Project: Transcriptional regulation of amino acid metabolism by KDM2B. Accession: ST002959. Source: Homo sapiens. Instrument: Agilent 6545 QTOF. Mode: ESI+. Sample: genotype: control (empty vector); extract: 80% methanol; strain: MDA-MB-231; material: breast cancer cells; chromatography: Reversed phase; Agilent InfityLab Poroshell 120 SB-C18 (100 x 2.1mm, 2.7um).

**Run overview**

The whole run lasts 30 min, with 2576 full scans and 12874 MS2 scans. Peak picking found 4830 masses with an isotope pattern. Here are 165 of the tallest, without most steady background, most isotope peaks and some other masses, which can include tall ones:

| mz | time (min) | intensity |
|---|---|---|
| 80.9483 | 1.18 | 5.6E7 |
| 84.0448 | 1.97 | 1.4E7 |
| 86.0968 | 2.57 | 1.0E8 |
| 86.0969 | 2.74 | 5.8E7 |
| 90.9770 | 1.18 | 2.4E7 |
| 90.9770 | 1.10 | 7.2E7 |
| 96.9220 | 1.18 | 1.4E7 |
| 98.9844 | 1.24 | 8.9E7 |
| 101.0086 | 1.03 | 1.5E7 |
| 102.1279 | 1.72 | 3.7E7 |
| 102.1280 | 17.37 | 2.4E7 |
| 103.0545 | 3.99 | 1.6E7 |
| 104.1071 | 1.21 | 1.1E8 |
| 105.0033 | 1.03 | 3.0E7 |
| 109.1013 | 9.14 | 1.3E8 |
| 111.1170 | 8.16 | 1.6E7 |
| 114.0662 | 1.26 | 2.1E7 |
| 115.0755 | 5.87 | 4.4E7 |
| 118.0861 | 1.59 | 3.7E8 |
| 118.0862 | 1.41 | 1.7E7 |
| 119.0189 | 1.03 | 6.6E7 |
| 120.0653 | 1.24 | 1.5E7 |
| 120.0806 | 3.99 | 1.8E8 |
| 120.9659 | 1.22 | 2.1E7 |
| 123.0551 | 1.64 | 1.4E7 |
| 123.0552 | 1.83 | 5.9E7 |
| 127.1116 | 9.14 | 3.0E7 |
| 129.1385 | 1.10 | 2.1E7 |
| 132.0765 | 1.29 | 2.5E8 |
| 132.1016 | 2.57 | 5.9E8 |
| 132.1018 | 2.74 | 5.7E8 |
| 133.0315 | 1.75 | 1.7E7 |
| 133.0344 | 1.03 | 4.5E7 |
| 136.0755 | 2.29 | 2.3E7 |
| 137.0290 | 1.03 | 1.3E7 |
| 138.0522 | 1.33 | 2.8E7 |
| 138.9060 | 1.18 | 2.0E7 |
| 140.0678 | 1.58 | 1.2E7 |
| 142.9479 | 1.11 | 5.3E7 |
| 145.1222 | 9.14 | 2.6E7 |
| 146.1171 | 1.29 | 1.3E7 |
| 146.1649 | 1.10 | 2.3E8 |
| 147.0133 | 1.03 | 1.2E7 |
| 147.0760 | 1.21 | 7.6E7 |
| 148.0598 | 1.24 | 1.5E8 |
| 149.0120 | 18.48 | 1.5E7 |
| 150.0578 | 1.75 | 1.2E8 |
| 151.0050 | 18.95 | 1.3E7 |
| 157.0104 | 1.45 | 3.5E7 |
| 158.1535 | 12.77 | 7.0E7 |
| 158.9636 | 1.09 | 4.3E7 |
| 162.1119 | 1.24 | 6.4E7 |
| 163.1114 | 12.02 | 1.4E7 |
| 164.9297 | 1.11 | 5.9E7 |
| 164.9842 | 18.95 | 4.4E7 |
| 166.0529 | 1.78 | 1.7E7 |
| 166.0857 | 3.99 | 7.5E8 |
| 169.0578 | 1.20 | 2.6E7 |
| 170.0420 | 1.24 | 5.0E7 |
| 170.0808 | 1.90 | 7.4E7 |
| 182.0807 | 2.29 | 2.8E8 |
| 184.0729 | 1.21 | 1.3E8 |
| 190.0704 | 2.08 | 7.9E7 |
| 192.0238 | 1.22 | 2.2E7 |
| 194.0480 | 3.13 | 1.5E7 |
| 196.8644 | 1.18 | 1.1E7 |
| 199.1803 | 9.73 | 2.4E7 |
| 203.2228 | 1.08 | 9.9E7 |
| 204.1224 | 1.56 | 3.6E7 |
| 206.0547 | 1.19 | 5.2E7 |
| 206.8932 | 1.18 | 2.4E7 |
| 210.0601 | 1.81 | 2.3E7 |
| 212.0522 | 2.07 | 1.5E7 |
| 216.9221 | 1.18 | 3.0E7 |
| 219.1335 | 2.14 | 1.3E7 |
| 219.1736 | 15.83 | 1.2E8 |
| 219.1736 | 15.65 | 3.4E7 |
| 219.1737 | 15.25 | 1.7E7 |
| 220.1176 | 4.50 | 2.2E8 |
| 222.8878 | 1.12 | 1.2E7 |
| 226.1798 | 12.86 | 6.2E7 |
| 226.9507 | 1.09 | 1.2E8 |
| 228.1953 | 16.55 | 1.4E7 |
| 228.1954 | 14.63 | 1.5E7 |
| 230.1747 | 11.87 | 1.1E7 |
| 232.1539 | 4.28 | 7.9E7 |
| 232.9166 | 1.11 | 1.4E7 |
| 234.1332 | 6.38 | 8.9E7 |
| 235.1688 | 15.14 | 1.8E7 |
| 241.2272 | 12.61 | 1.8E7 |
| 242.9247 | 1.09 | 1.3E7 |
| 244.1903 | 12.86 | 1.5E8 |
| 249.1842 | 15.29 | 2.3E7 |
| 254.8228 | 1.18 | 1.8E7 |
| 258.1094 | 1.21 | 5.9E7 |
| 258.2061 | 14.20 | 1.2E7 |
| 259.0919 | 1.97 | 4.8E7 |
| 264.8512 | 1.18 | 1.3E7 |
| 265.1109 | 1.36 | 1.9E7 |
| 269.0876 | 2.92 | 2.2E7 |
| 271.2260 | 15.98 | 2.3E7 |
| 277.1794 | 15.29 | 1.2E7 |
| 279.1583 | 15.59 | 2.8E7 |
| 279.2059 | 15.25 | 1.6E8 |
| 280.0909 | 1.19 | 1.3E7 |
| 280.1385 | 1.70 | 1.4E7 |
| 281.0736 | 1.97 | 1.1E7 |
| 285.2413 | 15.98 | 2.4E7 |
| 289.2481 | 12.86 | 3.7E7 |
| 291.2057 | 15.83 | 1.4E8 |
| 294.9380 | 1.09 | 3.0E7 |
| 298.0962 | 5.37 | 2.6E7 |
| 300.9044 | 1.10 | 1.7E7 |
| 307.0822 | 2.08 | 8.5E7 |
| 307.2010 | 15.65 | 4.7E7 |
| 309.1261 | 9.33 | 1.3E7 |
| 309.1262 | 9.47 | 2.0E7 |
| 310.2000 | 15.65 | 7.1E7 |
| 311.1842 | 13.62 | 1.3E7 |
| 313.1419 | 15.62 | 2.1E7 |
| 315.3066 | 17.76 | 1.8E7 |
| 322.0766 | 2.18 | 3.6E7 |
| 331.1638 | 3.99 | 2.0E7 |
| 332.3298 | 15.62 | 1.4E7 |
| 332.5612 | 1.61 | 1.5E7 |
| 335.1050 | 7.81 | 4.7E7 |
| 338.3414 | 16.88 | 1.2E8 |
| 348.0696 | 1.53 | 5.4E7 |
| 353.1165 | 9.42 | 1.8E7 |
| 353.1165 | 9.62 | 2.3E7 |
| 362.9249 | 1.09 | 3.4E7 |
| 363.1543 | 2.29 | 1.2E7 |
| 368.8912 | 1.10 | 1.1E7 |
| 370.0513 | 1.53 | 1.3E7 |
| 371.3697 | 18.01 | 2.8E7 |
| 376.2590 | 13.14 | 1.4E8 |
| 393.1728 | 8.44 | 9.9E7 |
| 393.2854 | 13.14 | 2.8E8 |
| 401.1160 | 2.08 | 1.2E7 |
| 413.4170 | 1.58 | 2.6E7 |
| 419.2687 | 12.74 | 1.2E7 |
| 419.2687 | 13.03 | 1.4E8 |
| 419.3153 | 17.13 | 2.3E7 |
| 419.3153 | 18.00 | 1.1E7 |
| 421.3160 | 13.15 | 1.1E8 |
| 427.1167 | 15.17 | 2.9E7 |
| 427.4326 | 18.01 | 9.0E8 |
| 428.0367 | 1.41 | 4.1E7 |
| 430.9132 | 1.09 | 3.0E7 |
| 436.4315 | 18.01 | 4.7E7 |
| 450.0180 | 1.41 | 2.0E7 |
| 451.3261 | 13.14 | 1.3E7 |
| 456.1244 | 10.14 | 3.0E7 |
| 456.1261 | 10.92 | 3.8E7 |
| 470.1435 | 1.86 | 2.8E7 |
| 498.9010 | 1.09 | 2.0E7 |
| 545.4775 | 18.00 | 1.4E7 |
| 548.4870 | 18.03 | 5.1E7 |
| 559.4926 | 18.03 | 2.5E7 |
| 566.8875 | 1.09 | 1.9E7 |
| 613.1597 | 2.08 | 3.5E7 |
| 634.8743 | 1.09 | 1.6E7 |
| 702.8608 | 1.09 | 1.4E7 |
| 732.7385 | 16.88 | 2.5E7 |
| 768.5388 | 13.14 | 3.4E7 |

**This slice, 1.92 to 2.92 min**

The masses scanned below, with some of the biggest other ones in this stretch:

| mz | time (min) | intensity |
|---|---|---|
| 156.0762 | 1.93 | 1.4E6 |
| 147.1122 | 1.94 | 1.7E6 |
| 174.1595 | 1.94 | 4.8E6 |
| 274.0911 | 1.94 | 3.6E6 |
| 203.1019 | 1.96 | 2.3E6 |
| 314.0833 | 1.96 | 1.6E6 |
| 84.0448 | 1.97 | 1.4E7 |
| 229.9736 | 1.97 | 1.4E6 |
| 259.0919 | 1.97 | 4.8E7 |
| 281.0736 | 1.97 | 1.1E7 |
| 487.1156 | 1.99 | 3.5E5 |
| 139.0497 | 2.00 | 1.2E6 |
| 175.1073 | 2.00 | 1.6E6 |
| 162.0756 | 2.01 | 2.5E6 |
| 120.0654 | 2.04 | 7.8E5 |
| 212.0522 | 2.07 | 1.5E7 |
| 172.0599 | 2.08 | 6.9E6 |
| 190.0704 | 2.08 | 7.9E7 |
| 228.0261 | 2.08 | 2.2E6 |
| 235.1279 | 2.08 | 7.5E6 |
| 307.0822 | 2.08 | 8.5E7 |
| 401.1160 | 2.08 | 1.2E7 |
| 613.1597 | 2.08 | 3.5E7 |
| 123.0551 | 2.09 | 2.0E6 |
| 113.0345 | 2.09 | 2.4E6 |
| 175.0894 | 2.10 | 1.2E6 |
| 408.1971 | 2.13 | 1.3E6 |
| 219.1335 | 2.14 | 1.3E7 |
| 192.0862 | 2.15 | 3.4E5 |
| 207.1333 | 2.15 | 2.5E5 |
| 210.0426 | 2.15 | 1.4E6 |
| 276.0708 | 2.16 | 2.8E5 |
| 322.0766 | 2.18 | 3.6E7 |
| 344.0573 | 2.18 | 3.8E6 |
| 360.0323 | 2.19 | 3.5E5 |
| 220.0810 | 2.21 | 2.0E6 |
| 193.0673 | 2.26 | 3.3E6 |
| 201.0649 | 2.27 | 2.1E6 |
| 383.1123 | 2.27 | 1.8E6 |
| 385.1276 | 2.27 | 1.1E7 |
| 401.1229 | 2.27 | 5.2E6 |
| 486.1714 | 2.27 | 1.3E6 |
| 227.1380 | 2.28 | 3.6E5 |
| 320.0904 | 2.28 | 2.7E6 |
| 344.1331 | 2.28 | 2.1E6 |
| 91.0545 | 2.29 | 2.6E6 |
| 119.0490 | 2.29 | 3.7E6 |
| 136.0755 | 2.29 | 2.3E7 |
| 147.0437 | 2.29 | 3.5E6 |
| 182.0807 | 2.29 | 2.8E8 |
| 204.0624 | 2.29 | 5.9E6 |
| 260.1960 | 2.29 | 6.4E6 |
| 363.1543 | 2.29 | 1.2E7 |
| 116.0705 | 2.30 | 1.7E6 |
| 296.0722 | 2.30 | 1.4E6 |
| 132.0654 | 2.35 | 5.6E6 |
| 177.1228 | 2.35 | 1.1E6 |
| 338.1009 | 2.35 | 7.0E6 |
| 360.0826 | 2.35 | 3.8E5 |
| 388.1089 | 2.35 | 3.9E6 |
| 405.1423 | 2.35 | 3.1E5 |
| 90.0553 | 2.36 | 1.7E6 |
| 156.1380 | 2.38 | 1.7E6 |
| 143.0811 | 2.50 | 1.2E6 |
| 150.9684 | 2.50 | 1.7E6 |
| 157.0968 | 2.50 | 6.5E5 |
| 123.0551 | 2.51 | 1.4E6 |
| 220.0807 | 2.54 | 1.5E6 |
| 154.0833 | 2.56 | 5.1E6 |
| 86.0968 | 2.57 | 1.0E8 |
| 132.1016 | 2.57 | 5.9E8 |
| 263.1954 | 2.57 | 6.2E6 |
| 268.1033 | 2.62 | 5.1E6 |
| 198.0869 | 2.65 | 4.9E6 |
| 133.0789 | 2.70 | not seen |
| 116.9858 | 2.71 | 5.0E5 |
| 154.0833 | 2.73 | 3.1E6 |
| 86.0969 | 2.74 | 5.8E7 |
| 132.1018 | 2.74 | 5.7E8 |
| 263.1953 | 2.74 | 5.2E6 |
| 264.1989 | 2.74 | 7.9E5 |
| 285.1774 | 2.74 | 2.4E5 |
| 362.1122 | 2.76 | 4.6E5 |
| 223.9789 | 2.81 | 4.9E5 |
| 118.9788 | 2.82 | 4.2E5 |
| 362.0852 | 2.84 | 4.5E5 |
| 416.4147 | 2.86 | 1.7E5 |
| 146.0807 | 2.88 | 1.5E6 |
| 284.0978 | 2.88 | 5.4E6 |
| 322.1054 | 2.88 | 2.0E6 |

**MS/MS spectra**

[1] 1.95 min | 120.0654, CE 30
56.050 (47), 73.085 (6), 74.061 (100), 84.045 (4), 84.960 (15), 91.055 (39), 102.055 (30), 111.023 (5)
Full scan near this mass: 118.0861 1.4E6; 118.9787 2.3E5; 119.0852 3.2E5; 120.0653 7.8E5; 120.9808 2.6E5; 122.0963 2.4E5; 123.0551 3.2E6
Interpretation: Likely formula C4H9NO3 ([M+H]+, ion C4H10NO3+). Estimated probability 0.99.
Assigned peaks:
- m/z 102.055 C4H8NO2+ (loss of H2O)
- m/z 84.045 C4H6NO+ (loss of 2 H2O)
- m/z 74.061 C3H8NO+ (loss of CH2O2)
- m/z 56.050 C3H6N+ (loss of CH2O2 + H2O)
Candidates for C4H9NO3 [M+H]+, with the chance of each:
- threonine, CC(O)C(N)C(=O)O, p=0.39
- Homoserine, NC(CCO)C(=O)O, p=0.04
- none of these, p=0.57

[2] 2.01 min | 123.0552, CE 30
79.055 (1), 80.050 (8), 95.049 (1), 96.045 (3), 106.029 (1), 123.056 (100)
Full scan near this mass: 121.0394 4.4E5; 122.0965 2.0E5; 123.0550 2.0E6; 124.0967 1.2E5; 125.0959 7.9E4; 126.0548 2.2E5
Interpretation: C6H6N2O, seen as [M+H]+; assigned to Nicotinamide, NC(=O)c1cccnc1. Estimated probability 0.91.
Assigned peaks:
- m/z 123.056 C6H7N2O+ precursor
- m/z 106.029 C6H4NO+ (loss of NH3)
- m/z 96.045 C5H6NO+ (loss of HCN)
- m/z 80.050 C5H6N+ (loss of HNCO)
Candidates for C6H6N2O [M+H]+, with the chance of each:
- Nicotinamide, NC(=O)c1cccnc1, p=0.91
- none of these, p=0.09

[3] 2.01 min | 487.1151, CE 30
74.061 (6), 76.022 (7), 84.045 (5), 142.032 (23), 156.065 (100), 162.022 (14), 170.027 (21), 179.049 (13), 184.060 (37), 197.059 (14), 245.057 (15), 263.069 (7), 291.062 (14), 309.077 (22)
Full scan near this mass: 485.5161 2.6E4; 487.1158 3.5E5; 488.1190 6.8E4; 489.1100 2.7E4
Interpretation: Likely formula C15H26N4O10S2 ([M+H]+, ion C15H27N4O10S2+). Estimated probability 0.99.
Assigned peaks:
- m/z 309.077 C10H17N2O7S+
- m/z 197.059 C5H13N2O4S+
- m/z 184.060 C8H10NO4+
- m/z 179.049 C5H11N2O3S+
- m/z 170.027 C7H8NO2S+
- m/z 156.065 C5H8N4O2+•
- m/z 142.032 C6H8NOS+
- m/z 84.045 C4H6NO+
- m/z 76.022 C2H6NS+
- m/z 74.061 C3H8NO+
Candidates for C15H26N4O10S2 [M+H]+, with the chance of each:
- CC(NC(CCC(=O)NC(CS)C(=O)NCC(=O)O)C(=O)O)C(=O)NCCS(=O)(=O)O (in silico), p=0.19
- none of these, p=0.81

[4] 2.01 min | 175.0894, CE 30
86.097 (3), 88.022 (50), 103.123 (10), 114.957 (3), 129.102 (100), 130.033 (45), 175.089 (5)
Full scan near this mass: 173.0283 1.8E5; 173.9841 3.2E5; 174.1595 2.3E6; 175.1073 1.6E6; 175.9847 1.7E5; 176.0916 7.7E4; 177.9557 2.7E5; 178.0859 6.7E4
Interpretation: The ion is C7H15N2OS+. Estimated probability 0.92.
Assigned peaks:
- m/z 175.089 C7H15N2OS+ precursor
- m/z 130.033 C5H8NOS+ (loss of C2H7N)
- m/z 129.102 C6H13N2O+ (loss of CH2S)
- m/z 103.123 C5H15N2+ (loss of C2OS)
- m/z 88.022 C3H6NS+ (loss of C4H9NO)
Candidates for C7H14N2OS [M+H]+, with the chance of each:
- N,N-dimethylmorpholine-4-carbothioamide, CN(C)C(=S)N1CCOCC1, p=0.06
- S-(2-aminoethyl) pyrrolidine-2-carbothioate, NCCSC(=O)C1CCCN1, p=0.04
- none of these, p=0.90

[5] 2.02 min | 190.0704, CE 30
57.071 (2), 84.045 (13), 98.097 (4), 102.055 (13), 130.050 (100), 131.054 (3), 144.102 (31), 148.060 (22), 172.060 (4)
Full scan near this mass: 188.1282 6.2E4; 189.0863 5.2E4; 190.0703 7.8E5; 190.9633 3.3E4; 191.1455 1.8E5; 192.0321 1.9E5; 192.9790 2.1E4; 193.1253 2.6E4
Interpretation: The ion is C7H12NO5+. May be an in-source fragment. Estimated probability 1.00.
Assigned peaks:
- m/z 130.050 C5H8NO3+ (loss of C2H4O2)
- m/z 102.055 C4H8NO2+ (loss of C3H4O3)
- m/z 84.045 C4H6NO+

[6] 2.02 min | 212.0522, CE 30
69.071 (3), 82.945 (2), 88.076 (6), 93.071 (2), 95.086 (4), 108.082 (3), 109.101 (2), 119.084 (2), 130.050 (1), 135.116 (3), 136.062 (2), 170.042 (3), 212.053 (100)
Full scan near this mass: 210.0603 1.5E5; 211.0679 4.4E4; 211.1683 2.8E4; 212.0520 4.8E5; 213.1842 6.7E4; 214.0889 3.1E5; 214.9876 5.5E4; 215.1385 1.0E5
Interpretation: Comes out with scan 5, and the two masses fit one molecule, C7H11NO5, as [M+H]+ there and [M+Na]+ here. [M+Na]+ of C7H11NO5; a weak lead is N-acetyl-dl-glutamic acid, CC(=O)NC(CCC(=O)O)C(=O)O or something close to it. This scan alone may not settle the call. Estimated probability 0.55.
Assigned peaks:
- m/z 212.053 C7H11NNaO5+ precursor
- m/z 170.042 C5H9NNaO4+ (loss of C2H2O)
- m/z 130.050 C5H8NO3+ (loss of C2H3NaO2)
- m/z 88.076 C4H10NO+
- m/z 69.071 C5H9+
Candidates for C7H11NO5 [M+Na]+, with the chance of each:
- N-acetyl-dl-glutamic acid, CC(=O)NC(CCC(=O)O)C(=O)O, p=0.48
- none of these, p=0.52

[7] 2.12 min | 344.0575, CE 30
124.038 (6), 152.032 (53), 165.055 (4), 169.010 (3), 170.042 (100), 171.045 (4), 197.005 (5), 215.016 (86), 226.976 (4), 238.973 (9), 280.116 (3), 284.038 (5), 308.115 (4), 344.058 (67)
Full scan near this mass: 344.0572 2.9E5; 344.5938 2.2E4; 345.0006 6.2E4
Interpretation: Likely formula C11H15NO10 ([M+Na]+, ion C11H15NNaO10+). Estimated probability 0.97.
Assigned peaks:
- m/z 344.058 C11H15NNaO10+ precursor
- m/z 284.038 C9H11NNaO8+ (loss of C2H4O2)
- m/z 152.032 C5H7NNaO3+
- m/z 124.038 C4H7NNaO2+
Candidates for C11H15NO10 [M+Na]+, with the chance of each:
- O=C(O)CCC(NC(=O)CC(O)(CC(=O)O)C(=O)O)C(=O)O, p=0.16
- O=C(O)CCC(NC(=O)C(O)(CC(=O)O)CC(=O)O)C(=O)O, p=0.05
- NC(CCC(=O)OC(CC(=O)O)(CC(=O)O)C(=O)O)C(=O)O, p=0.05
- NC(CCC(=O)O)C(=O)OC(CC(=O)O)(CC(=O)O)C(=O)O, p=0.04
- none of these, p=0.70

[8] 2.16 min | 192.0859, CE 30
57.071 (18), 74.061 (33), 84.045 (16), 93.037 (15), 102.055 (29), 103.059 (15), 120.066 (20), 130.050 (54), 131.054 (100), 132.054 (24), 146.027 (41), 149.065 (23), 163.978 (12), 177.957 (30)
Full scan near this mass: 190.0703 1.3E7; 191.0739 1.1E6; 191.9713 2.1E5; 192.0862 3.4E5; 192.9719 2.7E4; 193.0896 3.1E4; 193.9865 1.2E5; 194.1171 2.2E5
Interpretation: Tentative composition C7H14NO5+. The call may need more than this one scan.

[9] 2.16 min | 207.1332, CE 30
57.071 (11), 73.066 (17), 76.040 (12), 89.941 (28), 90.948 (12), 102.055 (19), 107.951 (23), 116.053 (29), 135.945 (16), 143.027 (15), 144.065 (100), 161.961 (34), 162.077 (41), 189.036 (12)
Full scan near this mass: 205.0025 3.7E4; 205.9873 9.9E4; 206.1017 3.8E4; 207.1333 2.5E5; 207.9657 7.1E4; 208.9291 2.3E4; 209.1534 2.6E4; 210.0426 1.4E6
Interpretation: Likely formula C8H15NO4 ([M+NH4]+, ion C8H19N2O4+). Estimated probability 0.92.
Assigned peaks:
- m/z 162.077 C6H12NO4+ (loss of C2H7N)
- m/z 144.065 C6H10NO3+
- m/z 102.055 C4H8NO2+
- m/z 76.040 C2H6NO2+
- m/z 73.066 C4H9O+
- m/z 57.071 C4H9+

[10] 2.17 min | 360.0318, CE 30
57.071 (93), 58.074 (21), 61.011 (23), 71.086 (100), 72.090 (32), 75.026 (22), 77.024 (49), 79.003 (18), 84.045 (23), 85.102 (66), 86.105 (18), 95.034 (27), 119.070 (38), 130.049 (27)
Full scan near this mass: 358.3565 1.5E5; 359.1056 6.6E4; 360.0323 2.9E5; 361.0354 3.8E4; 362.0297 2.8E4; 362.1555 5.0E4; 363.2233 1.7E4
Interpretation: Elutes with scan 7, and together they fit one molecule, C11H15NO10, as [M+Na]+ there and [M+K]+ here. So this ion is probably C11H15KNO10+.
Assigned peaks:
- m/z 119.070 C5H11O3+
- m/z 95.034 C2H7O4+
- m/z 85.102 C6H13+
- m/z 84.045 C4H6NO+
- m/z 77.024 C2H5O3+
- m/z 71.086 C5H11+
- m/z 57.071 C4H9+

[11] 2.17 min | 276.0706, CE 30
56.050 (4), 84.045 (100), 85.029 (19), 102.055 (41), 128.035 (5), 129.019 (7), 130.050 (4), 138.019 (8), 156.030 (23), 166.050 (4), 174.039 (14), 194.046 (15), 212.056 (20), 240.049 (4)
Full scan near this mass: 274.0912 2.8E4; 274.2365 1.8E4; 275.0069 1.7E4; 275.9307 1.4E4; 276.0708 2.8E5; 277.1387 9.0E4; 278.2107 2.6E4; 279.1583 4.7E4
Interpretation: The ion is C10H14NO8+. Estimated probability 1.00.
Assigned peaks:
- m/z 212.056 C9H10NO5+ (loss of CH2O2 + H2O)
- m/z 194.046 C9H8NO4+
- m/z 174.039 C6H8NO5+
- m/z 156.030 C6H6NO4+
- m/z 138.019 C6H4NO3+
- m/z 130.050 C5H8NO3+
- m/z 129.019 C5H5O4+
- m/z 128.035 C5H6NO3+
- m/z 102.055 C4H8NO2+
- m/z 85.029 C4H5O2+
- m/z 84.045 C4H6NO+
- m/z 56.050 C3H6N+

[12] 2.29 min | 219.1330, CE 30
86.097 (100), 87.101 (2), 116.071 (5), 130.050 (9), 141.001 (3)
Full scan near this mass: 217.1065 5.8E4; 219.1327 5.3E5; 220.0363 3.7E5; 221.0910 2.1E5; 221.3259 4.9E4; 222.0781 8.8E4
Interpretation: Likely formula C9H18N2O4 ([M+H]+, ion C9H19N2O4+). Estimated probability 0.97.
Assigned peaks:
- m/z 130.050 C5H8NO3+ (loss of C4H11NO)
- m/z 116.071 C5H10NO2+
- m/z 86.097 C5H12N+
Candidates for C9H18N2O4 [M+H]+, with the chance of each:
- isoleucylserine, CCC(C)C(N)C(=O)NC(CO)C(=O)O, p=0.17
- none of these, p=0.83

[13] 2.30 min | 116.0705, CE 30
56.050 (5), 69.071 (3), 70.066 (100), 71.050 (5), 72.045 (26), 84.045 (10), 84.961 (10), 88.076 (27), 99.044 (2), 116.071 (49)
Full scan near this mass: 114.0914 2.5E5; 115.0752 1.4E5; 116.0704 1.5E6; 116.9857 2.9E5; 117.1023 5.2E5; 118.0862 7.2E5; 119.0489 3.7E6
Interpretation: The ion is C5H10NO2+. May be an in-source fragment. Estimated probability 1.00.
Assigned peaks:
- m/z 116.071 C5H10NO2+ precursor
- m/z 88.076 C4H10NO+ (loss of CO)
- m/z 84.045 C4H6NO+ (loss of CH4O)
- m/z 72.045 C3H6NO+ (loss of C2H4O)
- m/z 71.050 C4H7O+ (loss of CH3NO)
- m/z 70.066 C4H8N+ (loss of CH2O2)
- m/z 56.050 C3H6N+ (loss of C2H4O2)

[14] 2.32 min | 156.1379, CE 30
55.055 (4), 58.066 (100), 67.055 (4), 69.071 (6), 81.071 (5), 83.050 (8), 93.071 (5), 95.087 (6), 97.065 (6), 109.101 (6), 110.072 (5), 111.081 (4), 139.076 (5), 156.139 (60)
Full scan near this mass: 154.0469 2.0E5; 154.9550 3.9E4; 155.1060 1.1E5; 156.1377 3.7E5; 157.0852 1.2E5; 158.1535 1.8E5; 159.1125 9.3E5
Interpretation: The ion is C9H18NO+. Estimated probability 1.00.
Assigned peaks:
- m/z 156.139 C9H18NO+ precursor
- m/z 111.081 C7H11O+ (loss of C2H7N)
- m/z 109.101 C8H13+ (loss of CH5NO)
- m/z 97.065 C6H9O+ (loss of C3H9N)
- m/z 95.087 C7H11+ (loss of C2H7NO)
- m/z 93.071 C7H9+
- m/z 83.050 C5H7O+ (loss of C4H11N)
- m/z 81.071 C6H9+ (loss of C3H9NO)
- m/z 69.071 C5H9+ (loss of C4H9NO)
- m/z 67.055 C5H7+ (loss of C4H11NO)
- m/z 58.066 C3H8N+ (loss of C6H10O)
- m/z 55.055 C4H7+
Candidates for C9H17NO [M+H]+, with the chance of each:
- Triacetonamine, CC1(C)CC(=O)CC(C)(C)N1, p=0.36
- none of these, p=0.64

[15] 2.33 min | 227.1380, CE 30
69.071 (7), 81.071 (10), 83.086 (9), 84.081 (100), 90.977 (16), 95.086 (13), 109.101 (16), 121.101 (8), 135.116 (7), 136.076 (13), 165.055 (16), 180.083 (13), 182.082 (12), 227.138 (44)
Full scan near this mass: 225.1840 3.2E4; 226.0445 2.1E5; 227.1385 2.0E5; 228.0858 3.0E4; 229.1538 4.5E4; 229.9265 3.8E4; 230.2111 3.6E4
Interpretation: Likely formula C11H18N2O3 ([M+H]+, ion C11H19N2O3+). Estimated probability 0.94.
Assigned peaks:
- m/z 227.138 C11H19N2O3+ precursor
- m/z 182.082 C9H12NO3+ (loss of C2H7N)
- m/z 136.076 C8H10NO+ (loss of C3H9NO2)
- m/z 121.101 C9H13+
- m/z 109.101 C8H13+
- m/z 95.086 C7H11+
- m/z 84.081 C5H10N+
- m/z 83.086 C6H11+
- m/z 81.071 C6H9+
- m/z 69.071 C5H9+

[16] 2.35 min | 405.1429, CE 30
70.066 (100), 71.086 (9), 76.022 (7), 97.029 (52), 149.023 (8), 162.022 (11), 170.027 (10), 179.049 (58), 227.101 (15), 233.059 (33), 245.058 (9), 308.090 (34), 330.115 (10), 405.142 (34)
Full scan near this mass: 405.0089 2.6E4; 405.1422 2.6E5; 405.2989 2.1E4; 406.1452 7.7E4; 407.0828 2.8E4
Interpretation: Likely formula C15H24N4O7S ([M+H]+, ion C15H25N4O7S+). Estimated probability 0.97.
Assigned peaks:
- m/z 405.142 C15H25N4O7S+ precursor
- m/z 170.027 C7H8NO2S+
- m/z 149.023 C8H5O3+
- m/z 97.029 C5H5O2+
- m/z 76.022 C2H6NS+
- m/z 71.086 C5H11+
- m/z 70.066 C4H8N+
Candidates for C15H24N4O7S [M+H]+, with the chance of each:
- O=C(O)CNC(=O)C(CS)NC(=O)CCC(NC(=O)C1CCCN1)C(=O)O (in silico), p=0.22
- none of these, p=0.78

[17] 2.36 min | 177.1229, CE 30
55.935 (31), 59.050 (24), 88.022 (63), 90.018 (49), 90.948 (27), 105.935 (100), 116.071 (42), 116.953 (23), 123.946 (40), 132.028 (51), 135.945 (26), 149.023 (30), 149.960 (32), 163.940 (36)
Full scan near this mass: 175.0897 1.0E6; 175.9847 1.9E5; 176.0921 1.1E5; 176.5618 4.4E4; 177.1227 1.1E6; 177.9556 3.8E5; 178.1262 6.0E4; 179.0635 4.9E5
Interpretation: The ion is C7H17N2O3+. Another ion of the same compound would help confirm this. Some main peaks are unassigned, so the spectrum may be mixed.

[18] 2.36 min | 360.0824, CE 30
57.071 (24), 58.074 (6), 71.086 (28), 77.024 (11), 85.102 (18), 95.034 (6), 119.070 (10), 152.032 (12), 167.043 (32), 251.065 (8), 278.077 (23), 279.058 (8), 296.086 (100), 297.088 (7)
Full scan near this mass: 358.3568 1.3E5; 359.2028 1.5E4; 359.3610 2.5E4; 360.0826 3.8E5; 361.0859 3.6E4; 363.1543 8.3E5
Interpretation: Likely formula C11H19N3O7S ([M+Na]+, ion C11H19N3NaO7S+). Estimated probability 0.90. Likely class: Carboxylic acids and derivatives.
Assigned peaks:
- m/z 296.086 C10H15N3NaO6+ (loss of CH4OS)
- m/z 251.065 C9H12N2NaO5+
- m/z 167.043 C5H8N2NaO3+
- m/z 152.032 C5H7NNaO3+
- m/z 119.070 C5H11O3+
- m/z 95.034 C2H7O4+
- m/z 85.102 C6H13+
- m/z 77.024 C2H5O3+
- m/z 71.086 C5H11+
- m/z 57.071 C4H9+
Candidates for C11H19N3O7S [M+Na]+, with the chance of each:
- CS(=O)CC(NC(=O)CCC(N)C(=O)O)C(=O)NCC(=O)O, p=0.16
- none of these, p=0.84

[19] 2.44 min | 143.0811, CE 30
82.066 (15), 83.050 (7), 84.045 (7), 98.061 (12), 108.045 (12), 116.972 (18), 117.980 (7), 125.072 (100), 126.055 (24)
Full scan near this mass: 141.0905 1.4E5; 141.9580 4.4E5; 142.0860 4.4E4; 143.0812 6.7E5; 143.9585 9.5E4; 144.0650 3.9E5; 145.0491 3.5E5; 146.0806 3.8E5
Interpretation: Likely formula C6H10N2O2 ([M+H]+, ion C6H11N2O2+). Estimated probability 0.85.
Assigned peaks:
- m/z 126.055 C6H8NO2+ (loss of NH3)
- m/z 125.072 C6H9N2O+ (loss of H2O)
- m/z 108.045 C6H6NO+ (loss of H2O + NH3)
- m/z 98.061 C5H8NO+ (loss of CH3NO)
- m/z 84.045 C4H6NO+ (loss of C2H5NO)
- m/z 83.050 C5H7O+ (loss of CH4N2O)
- m/z 82.066 C5H8N+ (loss of CH3NO2)

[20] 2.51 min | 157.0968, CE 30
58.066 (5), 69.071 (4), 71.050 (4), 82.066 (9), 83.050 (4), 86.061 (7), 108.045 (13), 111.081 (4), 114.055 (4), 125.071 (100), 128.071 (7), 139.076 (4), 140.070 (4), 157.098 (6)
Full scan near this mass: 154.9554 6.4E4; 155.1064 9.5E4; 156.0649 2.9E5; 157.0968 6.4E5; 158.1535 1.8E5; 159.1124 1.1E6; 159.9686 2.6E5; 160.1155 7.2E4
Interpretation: Likely formula C7H12N2O2 ([M+H]+, ion C7H13N2O2+). Estimated probability 0.85.
Assigned peaks:
- m/z 157.098 C7H13N2O2+ precursor
- m/z 128.071 C6H10NO2+ (loss of CH3N)
- m/z 125.071 C6H9N2O+ (loss of CH4O)
- m/z 114.055 C5H8NO2+ (loss of C2H5N)
- m/z 108.045 C6H6NO+
- m/z 86.061 C4H8NO+ (loss of C3H5NO)
- m/z 82.066 C5H8N+ (loss of C2H5NO2)
- m/z 71.050 C4H7O+ (loss of C3H6N2O)
- m/z 58.066 C3H8N+ (loss of C4H5NO2)

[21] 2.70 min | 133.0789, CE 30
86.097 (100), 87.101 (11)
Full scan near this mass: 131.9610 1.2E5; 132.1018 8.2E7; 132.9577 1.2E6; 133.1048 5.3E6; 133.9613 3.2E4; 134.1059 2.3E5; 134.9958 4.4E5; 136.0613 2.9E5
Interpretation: Tentative composition C5H13N2S+. Estimated probability 0.54.
Assigned peaks:
- m/z 86.097 C5H12N+ (loss of HNS)
Candidates for C5H12N2S [M+H]+, with the chance of each:
- Tetramethylthiourea, CN(C)C(=S)N(C)C, p=0.11
- none of these, p=0.89

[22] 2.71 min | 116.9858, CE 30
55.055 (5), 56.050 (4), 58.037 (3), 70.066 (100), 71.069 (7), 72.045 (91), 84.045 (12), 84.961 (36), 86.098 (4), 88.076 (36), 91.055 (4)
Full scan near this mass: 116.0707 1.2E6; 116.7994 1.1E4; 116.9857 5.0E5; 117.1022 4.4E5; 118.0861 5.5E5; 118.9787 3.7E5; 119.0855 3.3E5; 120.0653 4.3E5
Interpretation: Neutral losses: CH4O to 84.961.

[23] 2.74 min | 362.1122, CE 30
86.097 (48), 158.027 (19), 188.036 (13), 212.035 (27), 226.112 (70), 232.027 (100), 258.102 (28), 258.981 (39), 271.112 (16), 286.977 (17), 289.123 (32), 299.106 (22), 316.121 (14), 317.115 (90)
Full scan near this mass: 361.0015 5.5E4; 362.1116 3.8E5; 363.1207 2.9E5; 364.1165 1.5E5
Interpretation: Low-mass fragments fit 86.097 C5H12N+. Possible markers: 86.097 (leucine or isoleucine immonium).

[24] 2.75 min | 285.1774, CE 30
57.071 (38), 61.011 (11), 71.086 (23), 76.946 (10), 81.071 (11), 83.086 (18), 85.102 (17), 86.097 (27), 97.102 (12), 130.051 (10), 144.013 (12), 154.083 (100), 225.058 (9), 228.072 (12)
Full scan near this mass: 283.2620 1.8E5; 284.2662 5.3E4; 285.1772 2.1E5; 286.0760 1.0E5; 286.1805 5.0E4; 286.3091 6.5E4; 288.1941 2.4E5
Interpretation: Tentative composition C12H26N2NaO4+. This scan alone may not settle the call. Estimated probability 0.83.
Assigned peaks:
- m/z 130.051 C5H8NO3+
- m/z 97.102 C7H13+
- m/z 86.097 C5H12N+
- m/z 85.102 C6H13+
- m/z 83.086 C6H11+
- m/z 81.071 C6H9+
- m/z 71.086 C5H11+
- m/z 57.071 C4H9+

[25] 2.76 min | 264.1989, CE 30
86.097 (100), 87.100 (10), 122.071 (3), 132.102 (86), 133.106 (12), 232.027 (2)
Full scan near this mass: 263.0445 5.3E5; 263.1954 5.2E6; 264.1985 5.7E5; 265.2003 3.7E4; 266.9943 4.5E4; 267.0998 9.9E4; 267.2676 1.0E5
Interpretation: The ion is C12H27N2O4+. The selected precursor is its M+1 isotope peak. Estimated probability 0.98.

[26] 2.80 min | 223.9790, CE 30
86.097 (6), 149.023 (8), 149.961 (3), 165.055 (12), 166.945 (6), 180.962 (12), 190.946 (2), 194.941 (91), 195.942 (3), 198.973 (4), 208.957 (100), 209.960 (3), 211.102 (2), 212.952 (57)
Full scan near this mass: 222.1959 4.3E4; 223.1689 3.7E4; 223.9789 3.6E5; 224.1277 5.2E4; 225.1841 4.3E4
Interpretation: Likely inorganic or metal-containing ion. Estimated probability 0.80.

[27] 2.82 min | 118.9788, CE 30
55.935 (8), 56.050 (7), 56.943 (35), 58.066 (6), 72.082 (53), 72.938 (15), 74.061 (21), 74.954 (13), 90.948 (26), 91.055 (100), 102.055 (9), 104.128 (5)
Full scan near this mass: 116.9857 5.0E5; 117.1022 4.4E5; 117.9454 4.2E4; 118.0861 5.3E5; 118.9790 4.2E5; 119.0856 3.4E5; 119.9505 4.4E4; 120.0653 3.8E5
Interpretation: Likely inorganic or metal-containing ion. This scan alone may not settle the call. Estimated probability 0.78.

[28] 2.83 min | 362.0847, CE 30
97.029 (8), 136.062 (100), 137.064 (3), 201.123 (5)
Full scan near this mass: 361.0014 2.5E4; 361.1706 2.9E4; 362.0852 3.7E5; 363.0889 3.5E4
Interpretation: Likely formula C11H16N5O7P ([M+H]+, ion C11H17N5O7P+). Estimated probability 0.98.
Assigned peaks:
- m/z 136.062 C5H6N5+
- m/z 97.029 C5H5O2+
Candidates for C11H16N5O7P [M+H]+, with the chance of each:
- COP(=O)(O)OCC1OC(n2cnc3c(N)ncnc32)C(O)C1O, p=0.21
- 2'-O-methyladenosine 5'-monophosphate, COC1C(O)C(COP(=O)(O)O)OC1n1cnc2c(N)ncnc21, p=0.04
- none of these, p=0.75

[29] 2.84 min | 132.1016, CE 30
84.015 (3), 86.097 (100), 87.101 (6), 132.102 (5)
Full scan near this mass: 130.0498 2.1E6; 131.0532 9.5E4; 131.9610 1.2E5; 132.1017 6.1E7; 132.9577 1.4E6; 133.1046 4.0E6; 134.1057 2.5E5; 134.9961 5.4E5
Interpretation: Likely formula C6H13NO2 ([M+H]+, ion C6H14NO2+). Estimated probability 0.78.
Assigned peaks:
- m/z 132.102 C6H14NO2+ precursor
- m/z 86.097 C5H12N+ (loss of CH2O2)

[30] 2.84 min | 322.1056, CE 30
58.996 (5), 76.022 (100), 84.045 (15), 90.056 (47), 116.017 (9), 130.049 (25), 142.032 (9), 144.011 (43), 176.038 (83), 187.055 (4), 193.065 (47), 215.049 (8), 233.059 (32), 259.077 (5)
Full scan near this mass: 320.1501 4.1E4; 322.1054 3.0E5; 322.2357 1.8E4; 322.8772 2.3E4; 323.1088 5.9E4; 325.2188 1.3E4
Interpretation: [M+H]+ of C11H19N3O6S; a weak lead is COC(=O)CNC(=O)C(CS)NC(=O)CCC(N)C(=O)O or something close to it. Estimated probability 0.63.
Assigned peaks:
- m/z 233.059 C8H13N2O4S+ (loss of C3H7NO2)
- m/z 215.049 C8H11N2O3S+
- m/z 193.065 C6H13N2O3S+
- m/z 187.055 C7H11N2O2S+
- m/z 176.038 C6H10NO3S+
- m/z 144.011 C5H6NO2S+
- m/z 142.032 C6H8NOS+
- m/z 130.049 C5H8NO3+
- m/z 116.017 C4H6NOS+
- m/z 90.056 C3H8NO2+
- m/z 84.045 C4H6NO+
- m/z 76.022 C2H6NS+
- m/z 58.996 C2H3S+

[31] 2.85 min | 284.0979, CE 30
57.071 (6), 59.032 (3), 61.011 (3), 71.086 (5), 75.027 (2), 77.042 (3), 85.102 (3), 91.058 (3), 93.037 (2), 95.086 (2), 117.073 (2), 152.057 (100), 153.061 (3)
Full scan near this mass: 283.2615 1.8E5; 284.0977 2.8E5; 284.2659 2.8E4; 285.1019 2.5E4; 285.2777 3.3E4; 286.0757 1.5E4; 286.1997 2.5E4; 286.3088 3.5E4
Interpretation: The ion is C10H14N5O5+. This scan alone may not settle the call. Estimated probability 0.92.
Assigned peaks:
- m/z 152.057 C5H6N5O+
- m/z 71.086 C5H11+
- m/z 57.071 C4H9+
Candidates for C10H13N5O5 [M+H]+, with the chance of each:
- Guanosine, Nc1nc2c(ncn2C2OC(CO)C(O)C2O)c(=O)[nH]1, p=0.29
- Crotonoside, Nc1nc(O)nc2c1ncn2C1OC(CO)C(O)C1O, p=0.03
- none of these, p=0.68

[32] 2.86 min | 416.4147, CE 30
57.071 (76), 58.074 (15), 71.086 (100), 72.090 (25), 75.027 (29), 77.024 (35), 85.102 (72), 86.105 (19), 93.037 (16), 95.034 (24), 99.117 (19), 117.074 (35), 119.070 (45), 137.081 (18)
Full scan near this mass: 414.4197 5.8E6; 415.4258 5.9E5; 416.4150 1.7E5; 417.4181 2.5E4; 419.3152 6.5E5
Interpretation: Low-mass fragments fit 137.081 C5H13O4+, 119.070 C5H11O3+, 99.117 C7H15+, 85.102 C6H13+, 77.024 C2H5O3+.

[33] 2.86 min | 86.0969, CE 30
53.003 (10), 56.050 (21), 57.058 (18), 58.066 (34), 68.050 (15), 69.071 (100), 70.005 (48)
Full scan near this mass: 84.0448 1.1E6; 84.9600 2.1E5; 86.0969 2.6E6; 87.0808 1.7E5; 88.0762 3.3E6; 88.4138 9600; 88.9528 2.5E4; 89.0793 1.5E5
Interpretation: Appears at about the same time as scan 29, which has this ion among its fragments, so it may be a piece formed before the scan. Going by this scan only: Likely formula C5H11N ([M+H]+, ion C5H12N+). Estimated probability 0.85.
Assigned peaks:
- m/z 69.071 C5H9+ (loss of NH3)
- m/z 58.066 C3H8N+ (loss of C2H4)
- m/z 56.050 C3H6N+ (loss of C2H6)
Candidates for C5H11N [M+H]+, with the chance of each:
- Piperidine, C1CCNCC1, p=0.21
- Cyclopentylamine, NC1CCCC1, p=0.14
- 3-methylbut-1-en-1-amine, CC(C)C=CN, p=0.07
- pentan-2-imine, CCCC(C)=N, p=0.06
- pent-1-en-2-amine, C=C(N)CCC, p=0.06
- none of these, p=0.46

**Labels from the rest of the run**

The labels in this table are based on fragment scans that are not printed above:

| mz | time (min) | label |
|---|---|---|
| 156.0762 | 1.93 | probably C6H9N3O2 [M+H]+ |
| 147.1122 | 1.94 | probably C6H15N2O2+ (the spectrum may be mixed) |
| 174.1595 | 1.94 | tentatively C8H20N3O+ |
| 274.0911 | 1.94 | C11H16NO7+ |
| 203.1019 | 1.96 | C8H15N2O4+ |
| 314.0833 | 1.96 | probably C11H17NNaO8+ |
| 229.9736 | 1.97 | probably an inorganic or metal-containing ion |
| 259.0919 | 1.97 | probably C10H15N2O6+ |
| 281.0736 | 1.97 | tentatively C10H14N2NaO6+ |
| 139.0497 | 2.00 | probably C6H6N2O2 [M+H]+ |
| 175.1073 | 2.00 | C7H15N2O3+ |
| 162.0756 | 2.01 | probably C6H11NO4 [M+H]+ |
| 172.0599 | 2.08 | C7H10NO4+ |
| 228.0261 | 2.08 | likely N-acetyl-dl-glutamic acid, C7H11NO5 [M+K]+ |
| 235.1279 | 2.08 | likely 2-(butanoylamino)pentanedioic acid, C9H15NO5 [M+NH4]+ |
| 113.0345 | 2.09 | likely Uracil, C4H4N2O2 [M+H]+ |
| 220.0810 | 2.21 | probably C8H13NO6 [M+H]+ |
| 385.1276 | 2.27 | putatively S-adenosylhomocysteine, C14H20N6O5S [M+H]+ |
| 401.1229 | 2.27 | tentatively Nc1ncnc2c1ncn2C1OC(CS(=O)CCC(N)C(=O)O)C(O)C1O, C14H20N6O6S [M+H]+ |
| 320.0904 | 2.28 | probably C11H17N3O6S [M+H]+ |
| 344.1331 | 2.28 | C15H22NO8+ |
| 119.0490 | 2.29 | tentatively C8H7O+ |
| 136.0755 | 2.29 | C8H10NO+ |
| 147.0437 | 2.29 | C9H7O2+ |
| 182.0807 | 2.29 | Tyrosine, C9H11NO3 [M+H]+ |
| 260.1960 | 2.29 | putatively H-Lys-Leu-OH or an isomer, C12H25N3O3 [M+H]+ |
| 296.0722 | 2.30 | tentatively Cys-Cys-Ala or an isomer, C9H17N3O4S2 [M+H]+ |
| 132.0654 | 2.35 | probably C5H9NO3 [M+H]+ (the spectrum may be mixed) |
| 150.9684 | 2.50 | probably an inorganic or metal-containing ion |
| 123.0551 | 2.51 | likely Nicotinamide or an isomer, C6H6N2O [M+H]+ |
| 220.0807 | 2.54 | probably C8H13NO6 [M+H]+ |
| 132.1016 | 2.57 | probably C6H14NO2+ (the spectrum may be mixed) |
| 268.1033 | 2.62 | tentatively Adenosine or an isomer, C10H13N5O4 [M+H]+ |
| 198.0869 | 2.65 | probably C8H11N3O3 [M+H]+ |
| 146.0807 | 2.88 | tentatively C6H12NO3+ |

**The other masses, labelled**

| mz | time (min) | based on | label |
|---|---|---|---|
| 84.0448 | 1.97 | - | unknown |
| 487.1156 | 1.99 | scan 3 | probably C15H26N4O10S2 [M+H]+ |
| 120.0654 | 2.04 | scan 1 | probably C4H9NO3 [M+H]+ |
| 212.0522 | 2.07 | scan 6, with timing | probably [M+Na]+ of the molecule that gives 228.0261 (likely N-acetyl-dl-glutamic acid) |
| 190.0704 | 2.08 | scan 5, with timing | probably [M+H]+ of the molecule that gives 228.0261 (likely N-acetyl-dl-glutamic acid) |
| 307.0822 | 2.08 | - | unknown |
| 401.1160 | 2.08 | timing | probably [2M+Na]+ of the molecule that gives 228.0261 (likely N-acetyl-dl-glutamic acid) |
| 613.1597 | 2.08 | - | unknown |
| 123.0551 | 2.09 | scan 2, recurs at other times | Nicotinamide, C6H6N2O [M+H]+ (perhaps background, or a peak's tail) |
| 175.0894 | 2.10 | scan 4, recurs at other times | C7H15N2OS+ (perhaps background, or a peak's tail) |
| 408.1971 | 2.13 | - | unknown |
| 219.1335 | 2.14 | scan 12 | probably C9H18N2O4 [M+H]+ |
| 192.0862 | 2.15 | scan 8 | tentatively C7H14NO5+ |
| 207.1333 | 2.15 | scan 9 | probably C8H15NO4 [M+NH4]+ |
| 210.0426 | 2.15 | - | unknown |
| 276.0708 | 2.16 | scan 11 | C10H14NO8+ |
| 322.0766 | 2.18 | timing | probably [M+H]+ of the molecule that gives 344.0573 (C11H15NO10) |
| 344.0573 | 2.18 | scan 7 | probably C11H15NO10 [M+Na]+ |
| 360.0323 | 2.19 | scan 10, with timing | probably [M+K]+ of the molecule that gives 344.0573 (C11H15NO10) |
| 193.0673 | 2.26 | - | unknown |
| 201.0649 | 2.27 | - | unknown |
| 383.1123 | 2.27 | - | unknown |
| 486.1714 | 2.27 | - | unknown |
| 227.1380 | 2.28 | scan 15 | probably C11H18N2O3 [M+H]+ |
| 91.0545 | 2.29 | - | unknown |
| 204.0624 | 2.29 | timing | probably [M+Na]+ of the molecule that gives 182.0807 (Tyrosine) |
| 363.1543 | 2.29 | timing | probably [2M+H]+ of the molecule that gives 182.0807 (Tyrosine) |
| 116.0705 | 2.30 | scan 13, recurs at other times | C5H10NO2+ (perhaps background, or a peak's tail) |
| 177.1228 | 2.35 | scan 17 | probably C7H17N2O3+ (the spectrum may be mixed) |
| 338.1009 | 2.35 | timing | probably [M+H]+ of the molecule that gives 360.0826 (C11H19N3O7S) |
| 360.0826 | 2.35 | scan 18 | probably C11H19N3O7S [M+Na]+ |
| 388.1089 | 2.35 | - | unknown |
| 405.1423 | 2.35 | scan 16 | probably C15H24N4O7S [M+H]+ |
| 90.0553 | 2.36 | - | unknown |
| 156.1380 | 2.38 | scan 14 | C9H18NO+ |
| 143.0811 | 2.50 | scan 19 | probably C6H10N2O2 [M+H]+ |
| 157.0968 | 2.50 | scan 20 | probably C7H12N2O2 [M+H]+ |
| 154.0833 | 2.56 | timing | probably [M+Na]+ of the molecule that gives 132.1016 (C6H13NO2) |
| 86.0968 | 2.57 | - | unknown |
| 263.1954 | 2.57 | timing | probably [2M+H]+ of the molecule that gives 132.1016 (C6H13NO2) |
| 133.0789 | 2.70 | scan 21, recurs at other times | tentatively C5H13N2S+ (not in the survey scan, so doubtful) (perhaps background, or a peak's tail) |
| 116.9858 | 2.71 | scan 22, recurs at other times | unknown (perhaps background, or a peak's tail) |
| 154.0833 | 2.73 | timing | probably [M+Na]+ of the molecule that gives 132.1018 (C6H13NO2) |
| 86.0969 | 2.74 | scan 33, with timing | C5H12N+, probably an in-source fragment of the molecule that gives 132.1018 (C6H13NO2) |
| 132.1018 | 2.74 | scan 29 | probably C6H13NO2 [M+H]+ |
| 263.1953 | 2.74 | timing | probably [2M+H]+ of the molecule that gives 132.1018 (C6H13NO2) |
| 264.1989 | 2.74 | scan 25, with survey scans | probably an isotope peak of 263.1953 |
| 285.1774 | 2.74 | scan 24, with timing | probably [2M+Na]+ of the molecule that gives 132.1018 (C6H13NO2) |
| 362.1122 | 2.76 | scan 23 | unknown |
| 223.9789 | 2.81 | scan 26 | probably an inorganic or metal-containing ion |
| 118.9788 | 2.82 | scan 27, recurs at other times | probably an inorganic or metal-containing ion (perhaps background, or a peak's tail) |
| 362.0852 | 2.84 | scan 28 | probably C11H16N5O7P [M+H]+ |
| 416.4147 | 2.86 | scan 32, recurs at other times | unknown (perhaps background, or a peak's tail) |
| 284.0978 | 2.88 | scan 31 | probably C10H14N5O5+ |
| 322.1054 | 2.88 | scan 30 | tentatively COC(=O)CNC(=O)C(CS)NC(=O)CCC(N)C(=O)O or an isomer, C11H19N3O6S [M+H]+ |

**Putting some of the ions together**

- At 2.08 min, 4 masses probably come from one molecule, likely N-acetyl-dl-glutamic acid (C7H11NO5): 228.0261 [M+K]+, 190.0704 [M+H]+, 212.0522 [M+Na]+ and 401.1160 [2M+Na]+.
- At 2.18 min, 3 masses probably come from one molecule, C11H15NO10: 344.0573 [M+Na]+, 322.0766 [M+H]+ and 360.0323 [M+K]+.
- At 2.29 min, 3 masses probably come from one molecule, Tyrosine (C9H11NO3): 182.0807 [M+H]+, 204.0624 [M+Na]+ and 363.1543 [2M+H]+.
- At 2.35 min, 2 masses probably come from one molecule, C11H19N3O7S: 360.0826 [M+Na]+ and 338.1009 [M+H]+.
- At 2.57 min, 3 masses probably come from one molecule, C6H13NO2: 132.1016 [M+H]+, 154.0833 [M+Na]+ and 263.1954 [2M+H]+.
- At 2.74 min, 5 masses probably come from one molecule, C6H13NO2: 132.1018 [M+H]+, 154.0833 [M+Na]+, 263.1953 [2M+H]+, 285.1774 [2M+Na]+ and 86.0969 fragment.